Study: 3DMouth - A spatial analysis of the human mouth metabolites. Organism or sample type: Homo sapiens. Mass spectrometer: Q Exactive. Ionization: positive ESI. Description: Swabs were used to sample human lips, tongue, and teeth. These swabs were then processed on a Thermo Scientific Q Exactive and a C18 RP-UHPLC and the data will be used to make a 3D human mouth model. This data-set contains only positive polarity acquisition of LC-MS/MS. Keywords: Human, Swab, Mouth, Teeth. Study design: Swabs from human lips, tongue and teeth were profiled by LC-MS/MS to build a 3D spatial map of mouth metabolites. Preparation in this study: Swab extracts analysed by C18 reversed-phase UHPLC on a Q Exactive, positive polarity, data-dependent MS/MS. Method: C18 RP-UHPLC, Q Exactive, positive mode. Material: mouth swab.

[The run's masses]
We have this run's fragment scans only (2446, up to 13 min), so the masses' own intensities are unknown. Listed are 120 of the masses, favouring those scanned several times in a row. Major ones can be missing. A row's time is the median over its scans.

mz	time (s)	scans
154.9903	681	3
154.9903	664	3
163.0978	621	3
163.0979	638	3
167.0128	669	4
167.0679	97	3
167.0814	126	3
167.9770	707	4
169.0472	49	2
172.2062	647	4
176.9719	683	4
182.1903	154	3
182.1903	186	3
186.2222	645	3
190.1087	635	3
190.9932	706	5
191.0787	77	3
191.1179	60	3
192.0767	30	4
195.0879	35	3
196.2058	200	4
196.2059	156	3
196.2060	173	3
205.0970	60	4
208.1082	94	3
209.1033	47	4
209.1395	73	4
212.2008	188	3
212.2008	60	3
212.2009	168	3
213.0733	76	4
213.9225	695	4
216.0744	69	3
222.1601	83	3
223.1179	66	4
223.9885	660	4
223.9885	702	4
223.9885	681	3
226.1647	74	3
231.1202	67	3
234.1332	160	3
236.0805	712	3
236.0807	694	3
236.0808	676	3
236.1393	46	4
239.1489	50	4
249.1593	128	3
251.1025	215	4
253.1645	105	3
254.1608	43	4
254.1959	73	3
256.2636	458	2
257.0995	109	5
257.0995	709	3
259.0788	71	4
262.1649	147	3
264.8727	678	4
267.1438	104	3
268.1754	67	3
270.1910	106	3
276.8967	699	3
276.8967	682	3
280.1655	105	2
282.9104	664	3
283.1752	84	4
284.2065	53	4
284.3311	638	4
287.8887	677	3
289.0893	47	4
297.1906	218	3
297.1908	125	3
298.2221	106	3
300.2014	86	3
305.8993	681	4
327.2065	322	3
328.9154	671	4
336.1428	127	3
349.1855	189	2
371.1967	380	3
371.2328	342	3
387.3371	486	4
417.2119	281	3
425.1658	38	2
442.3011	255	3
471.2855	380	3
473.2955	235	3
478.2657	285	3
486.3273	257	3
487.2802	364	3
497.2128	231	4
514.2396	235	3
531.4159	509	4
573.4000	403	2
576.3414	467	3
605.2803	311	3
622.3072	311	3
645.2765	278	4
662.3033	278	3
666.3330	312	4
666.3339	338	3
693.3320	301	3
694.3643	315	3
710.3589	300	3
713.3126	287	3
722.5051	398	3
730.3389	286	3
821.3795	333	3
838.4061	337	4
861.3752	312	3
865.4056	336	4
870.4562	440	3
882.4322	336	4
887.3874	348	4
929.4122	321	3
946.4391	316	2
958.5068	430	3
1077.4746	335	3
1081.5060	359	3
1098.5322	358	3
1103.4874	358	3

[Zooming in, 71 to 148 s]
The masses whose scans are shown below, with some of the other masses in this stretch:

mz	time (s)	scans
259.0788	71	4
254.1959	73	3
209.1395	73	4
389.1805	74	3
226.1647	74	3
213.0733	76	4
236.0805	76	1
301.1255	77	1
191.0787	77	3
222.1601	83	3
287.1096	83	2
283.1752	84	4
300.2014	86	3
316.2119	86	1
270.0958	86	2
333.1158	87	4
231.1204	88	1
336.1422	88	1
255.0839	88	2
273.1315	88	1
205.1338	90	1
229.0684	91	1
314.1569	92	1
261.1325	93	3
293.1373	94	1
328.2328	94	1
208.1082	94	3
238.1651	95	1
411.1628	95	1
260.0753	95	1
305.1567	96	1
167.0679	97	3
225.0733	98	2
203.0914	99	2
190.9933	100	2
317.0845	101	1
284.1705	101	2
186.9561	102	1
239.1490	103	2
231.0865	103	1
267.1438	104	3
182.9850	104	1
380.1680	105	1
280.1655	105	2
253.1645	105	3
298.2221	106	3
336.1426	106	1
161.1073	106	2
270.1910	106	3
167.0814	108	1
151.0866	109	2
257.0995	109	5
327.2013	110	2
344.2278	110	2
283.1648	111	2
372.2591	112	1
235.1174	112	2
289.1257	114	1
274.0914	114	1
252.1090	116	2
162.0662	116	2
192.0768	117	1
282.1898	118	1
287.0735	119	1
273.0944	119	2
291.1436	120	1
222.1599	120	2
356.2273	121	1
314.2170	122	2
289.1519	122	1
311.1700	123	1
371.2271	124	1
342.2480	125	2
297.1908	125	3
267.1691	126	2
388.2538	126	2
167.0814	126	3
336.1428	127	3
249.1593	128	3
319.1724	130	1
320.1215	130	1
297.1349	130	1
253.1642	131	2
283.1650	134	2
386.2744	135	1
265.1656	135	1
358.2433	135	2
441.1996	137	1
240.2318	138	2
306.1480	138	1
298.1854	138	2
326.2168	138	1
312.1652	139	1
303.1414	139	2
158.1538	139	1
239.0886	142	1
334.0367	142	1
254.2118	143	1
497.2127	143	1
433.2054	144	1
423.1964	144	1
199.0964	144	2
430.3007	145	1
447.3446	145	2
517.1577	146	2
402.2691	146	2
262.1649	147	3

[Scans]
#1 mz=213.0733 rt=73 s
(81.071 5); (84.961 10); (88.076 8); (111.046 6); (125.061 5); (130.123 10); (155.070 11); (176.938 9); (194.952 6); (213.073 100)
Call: Ion formula probably C8H14NaO5+. This scan alone may not settle the call.

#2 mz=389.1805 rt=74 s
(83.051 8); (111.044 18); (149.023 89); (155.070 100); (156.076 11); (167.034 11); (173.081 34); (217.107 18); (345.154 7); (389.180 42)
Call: [M+H]+ of C18H28O9; best candidate, uncertain: 1,4,7,14,17-pentaoxacyclotricosane-8,13,18,23-tetrone, O=C1CCCCC(=O)OCCOC(=O)CCCCC(=O)OCCOCCO1.
Peaks:
- 389.180 C18H29O9+ (precursor)
- 345.154 C16H25O8+
- 217.107 C10H17O5+
- 173.081 C8H13O4+
- 167.034 C8H7O4+
- 149.023 C8H5O3+
- 111.044 C6H7O2+
- 83.051 C5H7O+
Chance of each structure for C18H28O9 [M+H]+:
- 1,4,7,14,17-pentaoxacyclotricosane-8,13,18,23-tetrone, O=C1CCCCC(=O)OCCOC(=O)CCCCC(=O)OCCOCCO1 (65%)
- not listed (35%)

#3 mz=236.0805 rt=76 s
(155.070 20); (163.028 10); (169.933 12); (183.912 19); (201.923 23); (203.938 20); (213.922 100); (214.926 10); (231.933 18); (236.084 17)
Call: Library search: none. No confident formula.

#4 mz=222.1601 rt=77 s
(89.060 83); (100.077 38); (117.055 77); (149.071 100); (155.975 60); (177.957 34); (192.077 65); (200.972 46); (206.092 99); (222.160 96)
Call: Ion C12H20N3O+, likely [M+H]+ of C12H19N3O; structure open. Much of the strong signal is not assigned to this ion.

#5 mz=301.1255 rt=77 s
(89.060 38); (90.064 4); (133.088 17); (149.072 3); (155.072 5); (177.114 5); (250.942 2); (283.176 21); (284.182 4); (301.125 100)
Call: Ion C13H18N4NaO3+, likely [M+Na]+ of C13H18N4O3; structure open. This ion alone may not settle the call.
Peaks:
- 301.125 C13H18N4NaO3+ (precursor)
- 149.072 C8H9N2O+

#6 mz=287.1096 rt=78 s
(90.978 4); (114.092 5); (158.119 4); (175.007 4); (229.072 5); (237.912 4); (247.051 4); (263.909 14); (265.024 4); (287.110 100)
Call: Ion formula probably C11H20NaO7+. This ion alone may not settle the call.

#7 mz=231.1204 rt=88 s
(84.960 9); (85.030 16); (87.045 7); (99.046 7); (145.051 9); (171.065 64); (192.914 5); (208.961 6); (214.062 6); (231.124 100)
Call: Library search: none. No confident formula.

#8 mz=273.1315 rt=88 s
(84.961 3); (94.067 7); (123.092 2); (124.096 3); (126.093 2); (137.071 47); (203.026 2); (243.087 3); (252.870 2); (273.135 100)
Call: The ion at 137.071 would be the monomer if this is a proton-bound dimer. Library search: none. No confident formula. Fragments with one fitting formula: 126.093 C7H12NO+, 123.092 C7H11N2+, 94.067 C6H8N+.

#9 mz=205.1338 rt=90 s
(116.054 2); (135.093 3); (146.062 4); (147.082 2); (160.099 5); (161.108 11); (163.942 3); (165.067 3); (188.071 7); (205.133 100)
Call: Ion C12H17N2O+, likely [M+H]+ of C12H16N2O; structure open.

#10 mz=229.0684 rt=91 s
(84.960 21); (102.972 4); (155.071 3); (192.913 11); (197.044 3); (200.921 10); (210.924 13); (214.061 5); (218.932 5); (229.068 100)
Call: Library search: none. No confident formula. Precursor loses CH4O to 197.044.

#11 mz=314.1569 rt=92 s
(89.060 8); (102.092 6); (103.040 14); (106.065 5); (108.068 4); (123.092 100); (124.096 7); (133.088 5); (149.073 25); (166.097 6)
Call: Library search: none. No confident formula. Fragments with one fitting formula: 106.065 C7H8N+, 89.060 C4H9O2+.

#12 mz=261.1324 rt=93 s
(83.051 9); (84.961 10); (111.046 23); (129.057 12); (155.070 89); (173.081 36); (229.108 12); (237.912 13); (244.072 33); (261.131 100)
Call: [M+Na]+ of C10H22O6; best candidate, uncertain: pentaethylene glycol, OCCOCCOCCOCCOCCO. This ion alone may not settle the call.
Peaks:
- 261.131 C10H22NaO6+ (precursor)
- 173.081 C8H13O4+
- 111.046 C6H7O2+
- 83.051 C5H7O+

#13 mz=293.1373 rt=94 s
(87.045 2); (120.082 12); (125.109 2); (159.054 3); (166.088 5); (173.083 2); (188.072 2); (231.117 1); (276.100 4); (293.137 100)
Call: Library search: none. No confident formula. Fragments with one fitting formula: 125.109 C7H13N2+, 87.045 C4H7O2+.

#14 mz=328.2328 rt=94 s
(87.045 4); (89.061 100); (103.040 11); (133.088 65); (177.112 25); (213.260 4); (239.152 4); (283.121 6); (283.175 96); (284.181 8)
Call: [M+NH4]+ of C14H30O7; best candidate, uncertain: CCOCCOCCOCCOCCOCCOCCO. Class: Organooxygen compounds.
Peaks:
- 283.175 C12H27O7+
- 177.112 C8H17O4+
- 103.040 C4H7O3+
- 89.061 C4H9O2+
- 87.045 C4H7O2+
Chance of each structure for C14H30O7 [M+NH4]+:
- CCOCCOCCOCCOCCOCCOCCO (62%)
- not listed (38%)

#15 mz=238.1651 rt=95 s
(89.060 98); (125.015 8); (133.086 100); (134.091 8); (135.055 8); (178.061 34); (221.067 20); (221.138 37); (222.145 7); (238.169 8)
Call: [M+NH4]+ of C10H20O5; best candidate, uncertain: 15-Crown-5, C1COCCOCCOCCOCCO1.
Peaks:
- 221.138 C10H21O5+
- 89.060 C4H9O2+
Chance of each structure:
- 15-Crown-5, C1COCCOCCOCCOCCO1 as [M+NH4]+ (59%)
- 2-[2-[2-[2-(2-aminoethoxy)ethoxy]ethoxy]ethoxy]ethanol, NCCOCCOCCOCCOCCO as [M+H]+ (5%)
- not listed (36%)

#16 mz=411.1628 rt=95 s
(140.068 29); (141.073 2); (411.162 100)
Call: Ion formula C18H28NaO9+; adduct and structure open. This ion alone may not settle the call.

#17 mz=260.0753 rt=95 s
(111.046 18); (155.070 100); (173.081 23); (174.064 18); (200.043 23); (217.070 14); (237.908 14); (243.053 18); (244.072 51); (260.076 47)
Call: Ion formula probably C9H11N5NaO3+. This scan alone may not settle the call.
Peaks:
- 260.076 C9H11N5NaO3+ (precursor)
- 217.070 C8H10N4NaO2+
- 200.043 C8H7N3NaO2+
- 111.046 C6H7O2+

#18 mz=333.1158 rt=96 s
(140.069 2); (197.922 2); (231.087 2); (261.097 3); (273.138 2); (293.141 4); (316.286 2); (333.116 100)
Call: Ion formula probably C12H22NaO9+. This scan alone may not settle the call.

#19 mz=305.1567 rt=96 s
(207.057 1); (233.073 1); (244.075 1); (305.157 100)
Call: Ion formula probably C12H26NaO7+. This scan alone may not settle the call.

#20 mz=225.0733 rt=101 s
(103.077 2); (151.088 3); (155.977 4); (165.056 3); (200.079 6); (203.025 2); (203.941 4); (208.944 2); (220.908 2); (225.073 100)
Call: Ion formula C9H14NaO5+; adduct and structure open. This ion alone may not settle the call.

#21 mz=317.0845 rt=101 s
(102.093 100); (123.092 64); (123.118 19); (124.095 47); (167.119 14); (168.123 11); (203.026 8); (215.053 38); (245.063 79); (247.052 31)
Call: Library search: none. No confident formula. Fragments with one fitting formula: 102.093 C5H12NO+.

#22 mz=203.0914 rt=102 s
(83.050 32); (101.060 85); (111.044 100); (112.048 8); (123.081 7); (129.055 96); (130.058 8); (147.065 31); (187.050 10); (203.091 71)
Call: Ion C9H15O5+, likely [M+H]+ of C9H14O5; structure open.
Peaks:
- 203.091 C9H15O5+ (precursor)
- 147.065 C6H11O4+
- 129.055 C6H9O3+
- 123.081 C8H11O+
- 111.044 C6H7O2+
- 101.060 C5H9O2+
- 83.050 C5H7O+
Chance of each structure:
- 6-(2,3-dihydroxypropoxy)-6-oxohexanoic acid, O=C(O)CCCCC(=O)OCC(O)CO as [M+H-H2O]+ (9%)
- 6-(oxiran-2-ylmethoxy)-6-oxohexanoic acid, O=C(O)CCCCC(=O)OCC1CO1 as [M+H]+ (3%)
- O=C1CCCCC(=O)OCC(O)CO1 as [M+H]+ (in silico) (3%)
- not listed (85%)

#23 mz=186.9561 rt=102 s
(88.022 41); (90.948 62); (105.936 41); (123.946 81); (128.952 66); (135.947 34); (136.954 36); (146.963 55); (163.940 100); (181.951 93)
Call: Likely inorganic or metal-containing ion.

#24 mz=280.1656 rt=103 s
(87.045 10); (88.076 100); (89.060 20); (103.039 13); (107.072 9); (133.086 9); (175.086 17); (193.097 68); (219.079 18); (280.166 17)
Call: Ion formula probably C14H22N3O3+.
Peaks:
- 280.166 C14H22N3O3+ (precursor)
- 193.097 C10H13N2O2+
- 175.086 C10H11N2O+
- 107.072 C4H11O3+
- 103.039 C4H7O3+
- 88.076 C4H10NO+
- 87.045 C4H7O2+

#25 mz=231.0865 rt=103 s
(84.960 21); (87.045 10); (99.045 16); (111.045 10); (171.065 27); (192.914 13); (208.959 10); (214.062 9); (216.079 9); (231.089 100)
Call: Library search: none. No confident formula. Precursor loses NH3 to 214.062, C2H4O2 to 171.065, C5H8O4 to 99.045. Fragments with one fitting formula: 111.045 C6H7O2+, 99.045 C5H7O2+, 87.045 C4H7O2+.

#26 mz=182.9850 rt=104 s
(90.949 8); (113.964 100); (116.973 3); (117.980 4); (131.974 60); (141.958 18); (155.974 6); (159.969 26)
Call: Likely inorganic or metal-containing ion.

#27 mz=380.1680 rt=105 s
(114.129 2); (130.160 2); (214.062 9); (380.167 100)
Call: Ion C18H23N5NaO3+, likely [M+Na]+ of C18H23N5O3; structure open. This ion alone may not settle the call.
Peaks:
- 380.167 C18H23N5NaO3+ (precursor)
- 114.129 C7H16N+

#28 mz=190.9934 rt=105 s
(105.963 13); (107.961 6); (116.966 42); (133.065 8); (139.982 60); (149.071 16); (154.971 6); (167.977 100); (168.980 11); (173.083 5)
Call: Likely inorganic or metal-containing ion.

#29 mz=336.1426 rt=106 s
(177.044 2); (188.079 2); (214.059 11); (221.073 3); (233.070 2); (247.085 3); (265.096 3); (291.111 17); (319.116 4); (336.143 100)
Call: Ion formula probably C16H19N5NaO2+. This scan alone may not settle the call.
Peaks:
- 336.143 C16H19N5NaO2+ (precursor)
- 319.116 C16H16N4NaO2+
- 221.073 C14H9N2O+
- 214.059 C9H9N3NaO2+
- 188.079 C8H11N3NaO+

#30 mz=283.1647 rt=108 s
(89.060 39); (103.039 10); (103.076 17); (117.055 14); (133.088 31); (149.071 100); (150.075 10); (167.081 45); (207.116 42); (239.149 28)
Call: Ion formula probably C14H23N2O4+.
Peaks:
- 167.081 C8H11N2O2+
- 149.071 C8H9N2O+
- 117.055 C5H9O3+
- 103.076 C5H11O2+
- 103.039 C4H7O3+

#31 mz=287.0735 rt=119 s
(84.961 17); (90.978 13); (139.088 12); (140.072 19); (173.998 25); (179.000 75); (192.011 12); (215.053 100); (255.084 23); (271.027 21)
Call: Likely iron adduct ion: FeC15H19O2+.

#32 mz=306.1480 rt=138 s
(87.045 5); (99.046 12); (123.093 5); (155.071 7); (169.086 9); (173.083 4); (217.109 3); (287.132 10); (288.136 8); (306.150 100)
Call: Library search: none. Tentative formulas, best first: C12H24N3O4S+, score 0.39. Fragments with one fitting formula: 123.093 C7H11N2+, 99.046 C5H7O2+, 87.045 C4H7O2+.

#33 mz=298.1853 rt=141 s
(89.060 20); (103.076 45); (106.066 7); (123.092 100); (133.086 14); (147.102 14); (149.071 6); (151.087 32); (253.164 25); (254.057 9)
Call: Ion formula probably C12H28NO7+. This scan alone may not settle the call. Much of the strong signal is not assigned to this ion.

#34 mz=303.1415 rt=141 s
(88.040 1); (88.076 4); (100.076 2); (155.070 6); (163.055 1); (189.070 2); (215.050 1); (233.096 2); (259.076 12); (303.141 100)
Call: Ion formula C12H24NaO7+; adduct and structure open. This ion alone may not settle the call.

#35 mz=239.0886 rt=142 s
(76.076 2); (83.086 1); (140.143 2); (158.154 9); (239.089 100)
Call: Ion formula C10H16NaO5+; adduct and structure open. This ion alone may not settle the call.

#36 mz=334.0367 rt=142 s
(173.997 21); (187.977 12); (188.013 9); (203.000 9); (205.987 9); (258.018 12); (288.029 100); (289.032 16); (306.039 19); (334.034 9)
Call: Likely iron adduct ion: FeC11H18O8+.

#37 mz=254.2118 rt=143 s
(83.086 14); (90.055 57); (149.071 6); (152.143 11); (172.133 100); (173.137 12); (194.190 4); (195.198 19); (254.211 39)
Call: Ion formula probably C15H28NO2+.
Peaks:
- 254.211 C15H28NO2+ (precursor)
- 172.133 C9H18NO2+
- 152.143 C10H18N+
- 90.055 C3H8NO2+
- 83.086 C6H11+

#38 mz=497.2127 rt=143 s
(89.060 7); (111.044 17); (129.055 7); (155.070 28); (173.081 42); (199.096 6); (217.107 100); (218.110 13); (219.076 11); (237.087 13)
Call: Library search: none. No confident formula. Fragments with one fitting formula: 89.060 C4H9O2+.

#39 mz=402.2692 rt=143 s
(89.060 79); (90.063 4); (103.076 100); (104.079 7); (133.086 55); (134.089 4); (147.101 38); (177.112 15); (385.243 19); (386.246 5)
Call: Likely COCCOCCOCCOCCOCCOCCOCCOCCO (C17H36O9, [M+NH4]+).
Peaks:
- 385.243 C17H37O9+
- 177.112 C8H17O4+
- 147.101 C7H15O3+ (piece *CCOCCOCCOC)
- 103.076 C5H11O2+ (piece *CCOCCOC)
- 89.060 C4H9O2+
Chance of each structure for C17H36O9 [M+NH4]+:
- COCCOCCOCCOCCOCCOCCOCCOCCO (77%)
- not listed (23%)

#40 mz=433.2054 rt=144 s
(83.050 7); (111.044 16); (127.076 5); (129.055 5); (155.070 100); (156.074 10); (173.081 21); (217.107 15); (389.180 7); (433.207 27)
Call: [M+H]+ of C20H32O10; best candidate, uncertain: 1,4,7,14,17,20-hexaoxacyclohexacosane-8,13,21,26-tetrone, O=C1CCCCC(=O)OCCOCCOC(=O)CCCCC(=O)OCCOCCO1. Class: Carboxylic acids and derivatives.
Peaks:
- 433.207 C20H33O10+ (precursor)
- 389.180 C18H29O9+
- 217.107 C10H17O5+
- 173.081 C8H13O4+
- 129.055 C6H9O3+
- 127.076 C7H11O2+
- 111.044 C6H7O2+
- 83.050 C5H7O+
Chance of each structure for C20H32O10 [M+H]+:
- 1,4,7,14,17,20-hexaoxacyclohexacosane-8,13,21,26-tetrone, O=C1CCCCC(=O)OCCOCCOC(=O)CCCCC(=O)OCCOCCO1 (67%)
- not listed (33%)

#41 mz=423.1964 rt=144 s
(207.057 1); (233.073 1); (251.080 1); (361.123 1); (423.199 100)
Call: Appears at about the same time as scan 39, and together they fit one molecule, C17H36O9, as [M+NH4]+ there and [M+K]+ here. That would make the ion C17H36KO9+.

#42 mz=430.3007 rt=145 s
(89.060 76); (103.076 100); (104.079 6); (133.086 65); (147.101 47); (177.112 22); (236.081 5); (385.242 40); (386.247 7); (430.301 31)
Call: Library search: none. No confident formula. Precursor loses C2H7N to 385.242. Fragments with one fitting formula: 89.060 C4H9O2+. Possible markers: 89.060 (polyethylene glycol unit).

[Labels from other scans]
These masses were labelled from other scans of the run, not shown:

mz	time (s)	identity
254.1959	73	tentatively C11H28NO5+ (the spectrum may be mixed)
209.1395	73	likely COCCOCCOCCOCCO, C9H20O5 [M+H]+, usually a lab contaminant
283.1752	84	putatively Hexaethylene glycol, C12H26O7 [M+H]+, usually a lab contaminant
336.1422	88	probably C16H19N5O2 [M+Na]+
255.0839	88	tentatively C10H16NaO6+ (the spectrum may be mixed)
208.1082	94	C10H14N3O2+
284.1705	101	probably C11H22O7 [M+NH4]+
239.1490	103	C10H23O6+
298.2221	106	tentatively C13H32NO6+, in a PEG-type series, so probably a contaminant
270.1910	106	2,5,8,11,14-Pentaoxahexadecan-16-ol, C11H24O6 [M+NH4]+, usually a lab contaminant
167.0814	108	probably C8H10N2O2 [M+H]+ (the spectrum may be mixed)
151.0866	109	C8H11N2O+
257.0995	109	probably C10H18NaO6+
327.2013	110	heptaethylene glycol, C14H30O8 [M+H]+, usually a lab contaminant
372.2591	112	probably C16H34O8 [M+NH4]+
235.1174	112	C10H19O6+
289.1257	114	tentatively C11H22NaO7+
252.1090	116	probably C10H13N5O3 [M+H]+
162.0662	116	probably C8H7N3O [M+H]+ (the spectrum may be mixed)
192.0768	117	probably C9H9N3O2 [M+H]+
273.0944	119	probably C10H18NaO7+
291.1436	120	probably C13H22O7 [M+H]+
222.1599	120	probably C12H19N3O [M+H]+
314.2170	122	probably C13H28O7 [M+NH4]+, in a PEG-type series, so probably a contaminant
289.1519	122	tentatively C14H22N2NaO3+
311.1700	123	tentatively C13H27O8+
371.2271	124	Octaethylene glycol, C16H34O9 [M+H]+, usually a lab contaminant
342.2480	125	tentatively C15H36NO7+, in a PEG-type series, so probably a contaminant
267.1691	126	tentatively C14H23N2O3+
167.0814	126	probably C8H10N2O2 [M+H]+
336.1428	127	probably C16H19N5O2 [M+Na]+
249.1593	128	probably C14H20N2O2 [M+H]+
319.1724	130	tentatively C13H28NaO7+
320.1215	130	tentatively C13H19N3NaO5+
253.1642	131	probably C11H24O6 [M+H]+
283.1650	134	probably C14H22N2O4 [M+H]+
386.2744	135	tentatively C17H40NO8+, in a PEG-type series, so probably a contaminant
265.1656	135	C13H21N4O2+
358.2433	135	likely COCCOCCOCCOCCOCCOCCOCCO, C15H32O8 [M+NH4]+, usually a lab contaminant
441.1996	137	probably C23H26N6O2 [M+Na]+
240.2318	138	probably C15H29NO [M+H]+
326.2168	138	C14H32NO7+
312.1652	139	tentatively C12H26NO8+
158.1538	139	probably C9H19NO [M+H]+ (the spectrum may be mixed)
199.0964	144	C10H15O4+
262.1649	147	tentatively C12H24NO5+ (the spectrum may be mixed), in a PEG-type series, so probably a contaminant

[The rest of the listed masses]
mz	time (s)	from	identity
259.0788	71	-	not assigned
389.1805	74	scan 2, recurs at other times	tentatively 1,4,7,14,17-pentaoxacyclotricosane-8,13,18,23-tetrone, C18H28O9 [M+H]+, usually a lab contaminant (perhaps background, or a peak's tail)
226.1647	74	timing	probably [M+NH4]+ of the molecule that gives 209.1395 (likely COCCOCCOCCOCCO), usually a lab contaminant
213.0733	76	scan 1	tentatively C8H14NaO5+
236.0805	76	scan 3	not assigned
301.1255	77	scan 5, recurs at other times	probably C13H18N4O3 [M+Na]+ (perhaps background, or a peak's tail)
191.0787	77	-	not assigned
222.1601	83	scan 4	probably C12H19N3O [M+H]+ (the spectrum may be mixed)
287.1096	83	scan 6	tentatively C11H20NaO7+
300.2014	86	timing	probably [M+NH4]+ of the molecule that gives 283.1752 (putatively Hexaethylene glycol), usually a lab contaminant
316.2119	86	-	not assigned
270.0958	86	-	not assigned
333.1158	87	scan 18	tentatively C12H22NaO9+
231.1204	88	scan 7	not assigned
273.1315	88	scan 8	not assigned
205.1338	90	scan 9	probably C12H16N2O [M+H]+
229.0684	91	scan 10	not assigned
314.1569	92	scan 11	not assigned
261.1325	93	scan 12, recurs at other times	tentatively pentaethylene glycol, C10H22O6 [M+Na]+, usually a lab contaminant (perhaps background, or a peak's tail)
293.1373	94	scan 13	not assigned
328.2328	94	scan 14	tentatively CCOCCOCCOCCOCCOCCOCCO, C14H30O7 [M+NH4]+, usually a lab contaminant
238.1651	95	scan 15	tentatively 15-Crown-5, C10H20O5 [M+NH4]+, usually a lab contaminant
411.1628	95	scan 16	probably C18H28NaO9+
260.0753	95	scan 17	tentatively C9H11N5NaO3+
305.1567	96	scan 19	tentatively C12H26NaO7+
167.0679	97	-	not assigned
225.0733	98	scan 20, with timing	probably [M+Na]+ of the molecule that gives 203.0914 (C9H14O5)
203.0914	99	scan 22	probably C9H14O5 [M+H]+
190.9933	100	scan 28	probably an inorganic or metal-containing ion
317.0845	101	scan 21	not assigned
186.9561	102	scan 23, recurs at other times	probably an inorganic or metal-containing ion (perhaps background, or a peak's tail)
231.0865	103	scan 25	not assigned
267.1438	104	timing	probably [M+H]+ of the molecule that gives 284.1705 (C11H22O7)
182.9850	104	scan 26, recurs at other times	probably an inorganic or metal-containing ion (perhaps background, or a peak's tail)
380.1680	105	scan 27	probably C18H23N5O3 [M+Na]+
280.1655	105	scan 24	tentatively C14H22N3O3+
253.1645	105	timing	probably [M+H]+ of the molecule that gives 270.1910 (2,5,8,11,14-Pentaoxahexadecan-16-ol), usually a lab contaminant
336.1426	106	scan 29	tentatively C16H19N5NaO2+
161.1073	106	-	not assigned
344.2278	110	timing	probably [M+NH4]+ of the molecule that gives 327.2013 (heptaethylene glycol), usually a lab contaminant
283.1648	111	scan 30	tentatively C14H23N2O4+
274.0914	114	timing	probably [M+Na]+ of the molecule that gives 252.1090 (C10H13N5O3)
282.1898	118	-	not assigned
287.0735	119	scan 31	probably an iron adduct ion
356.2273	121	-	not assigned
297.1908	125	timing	probably [M+H]+ of the molecule that gives 314.2170 (C13H28O7), in a PEG-type series, so probably a contaminant
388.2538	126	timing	probably [M+NH4]+ of the molecule that gives 371.2271 (Octaethylene glycol), usually a lab contaminant
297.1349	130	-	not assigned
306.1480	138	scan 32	not assigned
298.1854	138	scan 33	tentatively C12H28NO7+ (the spectrum may be mixed), in a PEG-type series, so probably a contaminant
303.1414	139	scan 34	probably C12H24NaO7+
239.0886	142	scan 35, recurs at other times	probably C10H16NaO5+ (perhaps background, or a peak's tail)
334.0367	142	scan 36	probably an iron adduct ion
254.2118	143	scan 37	tentatively C15H28NO2+
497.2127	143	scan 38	not assigned
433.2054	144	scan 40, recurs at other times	tentatively 1,4,7,14,17,20-hexaoxacyclohexacosane-8,13,21,26-tetrone, C20H32O10 [M+H]+, usually a lab contaminant (perhaps background, or a peak's tail)
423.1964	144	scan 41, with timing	probably [M+K]+ of the molecule that gives 402.2691 (likely COCCOCCOCCOCCOCCOCCOCCOCCO), usually a lab contaminant
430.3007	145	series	probably a PEG-type polymer or detergent, in a series 44.026 Da apart in neutral mass
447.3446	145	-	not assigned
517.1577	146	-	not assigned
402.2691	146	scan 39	likely COCCOCCOCCOCCOCCOCCOCCOCCO, C17H36O9 [M+NH4]+, usually a lab contaminant

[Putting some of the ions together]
- At 73 s, 2 masses probably come from one molecule, likely COCCOCCOCCOCCO (C9H20O5), usually a lab contaminant: 209.1395 [M+H]+ and 226.1647 [M+NH4]+.
- At 84 s, 2 masses probably come from one molecule, putatively Hexaethylene glycol (C12H26O7), usually a lab contaminant: 283.1752 [M+H]+ and 300.2014 [M+NH4]+.
- At 99 s, 2 masses probably come from one molecule, C9H14O5: 203.0914 [M+H]+ and 225.0733 [M+Na]+.
- At 101 s, 2 masses probably come from one molecule, C11H22O7: 284.1705 [M+NH4]+ and 267.1438 [M+H]+.
- At 106 s, 2 masses probably come from one molecule, 2,5,8,11,14-Pentaoxahexadecan-16-ol (C11H24O6), usually a lab contaminant: 270.1910 [M+NH4]+ and 253.1645 [M+H]+.
- At 110 s, 2 masses probably come from one molecule, heptaethylene glycol (C14H30O8), usually a lab contaminant: 327.2013 [M+H]+ and 344.2278 [M+NH4]+.
- At 116 s, 2 masses probably come from one molecule, C10H13N5O3: 252.1090 [M+H]+ and 274.0914 [M+Na]+.
- At 122 s, 2 masses probably come from one molecule, C13H28O7, in a PEG-type series, so probably a contaminant: 314.2170 [M+NH4]+ and 297.1908 [M+H]+.
- At 124 s, 2 masses probably come from one molecule, Octaethylene glycol (C16H34O9), usually a lab contaminant: 371.2271 [M+H]+ and 388.2538 [M+NH4]+.
- At 146 s, 2 masses probably come from one molecule, likely COCCOCCOCCOCCOCCOCCOCCOCCO (C17H36O9), usually a lab contaminant: 402.2691 [M+NH4]+ and 423.1964 [M+K]+.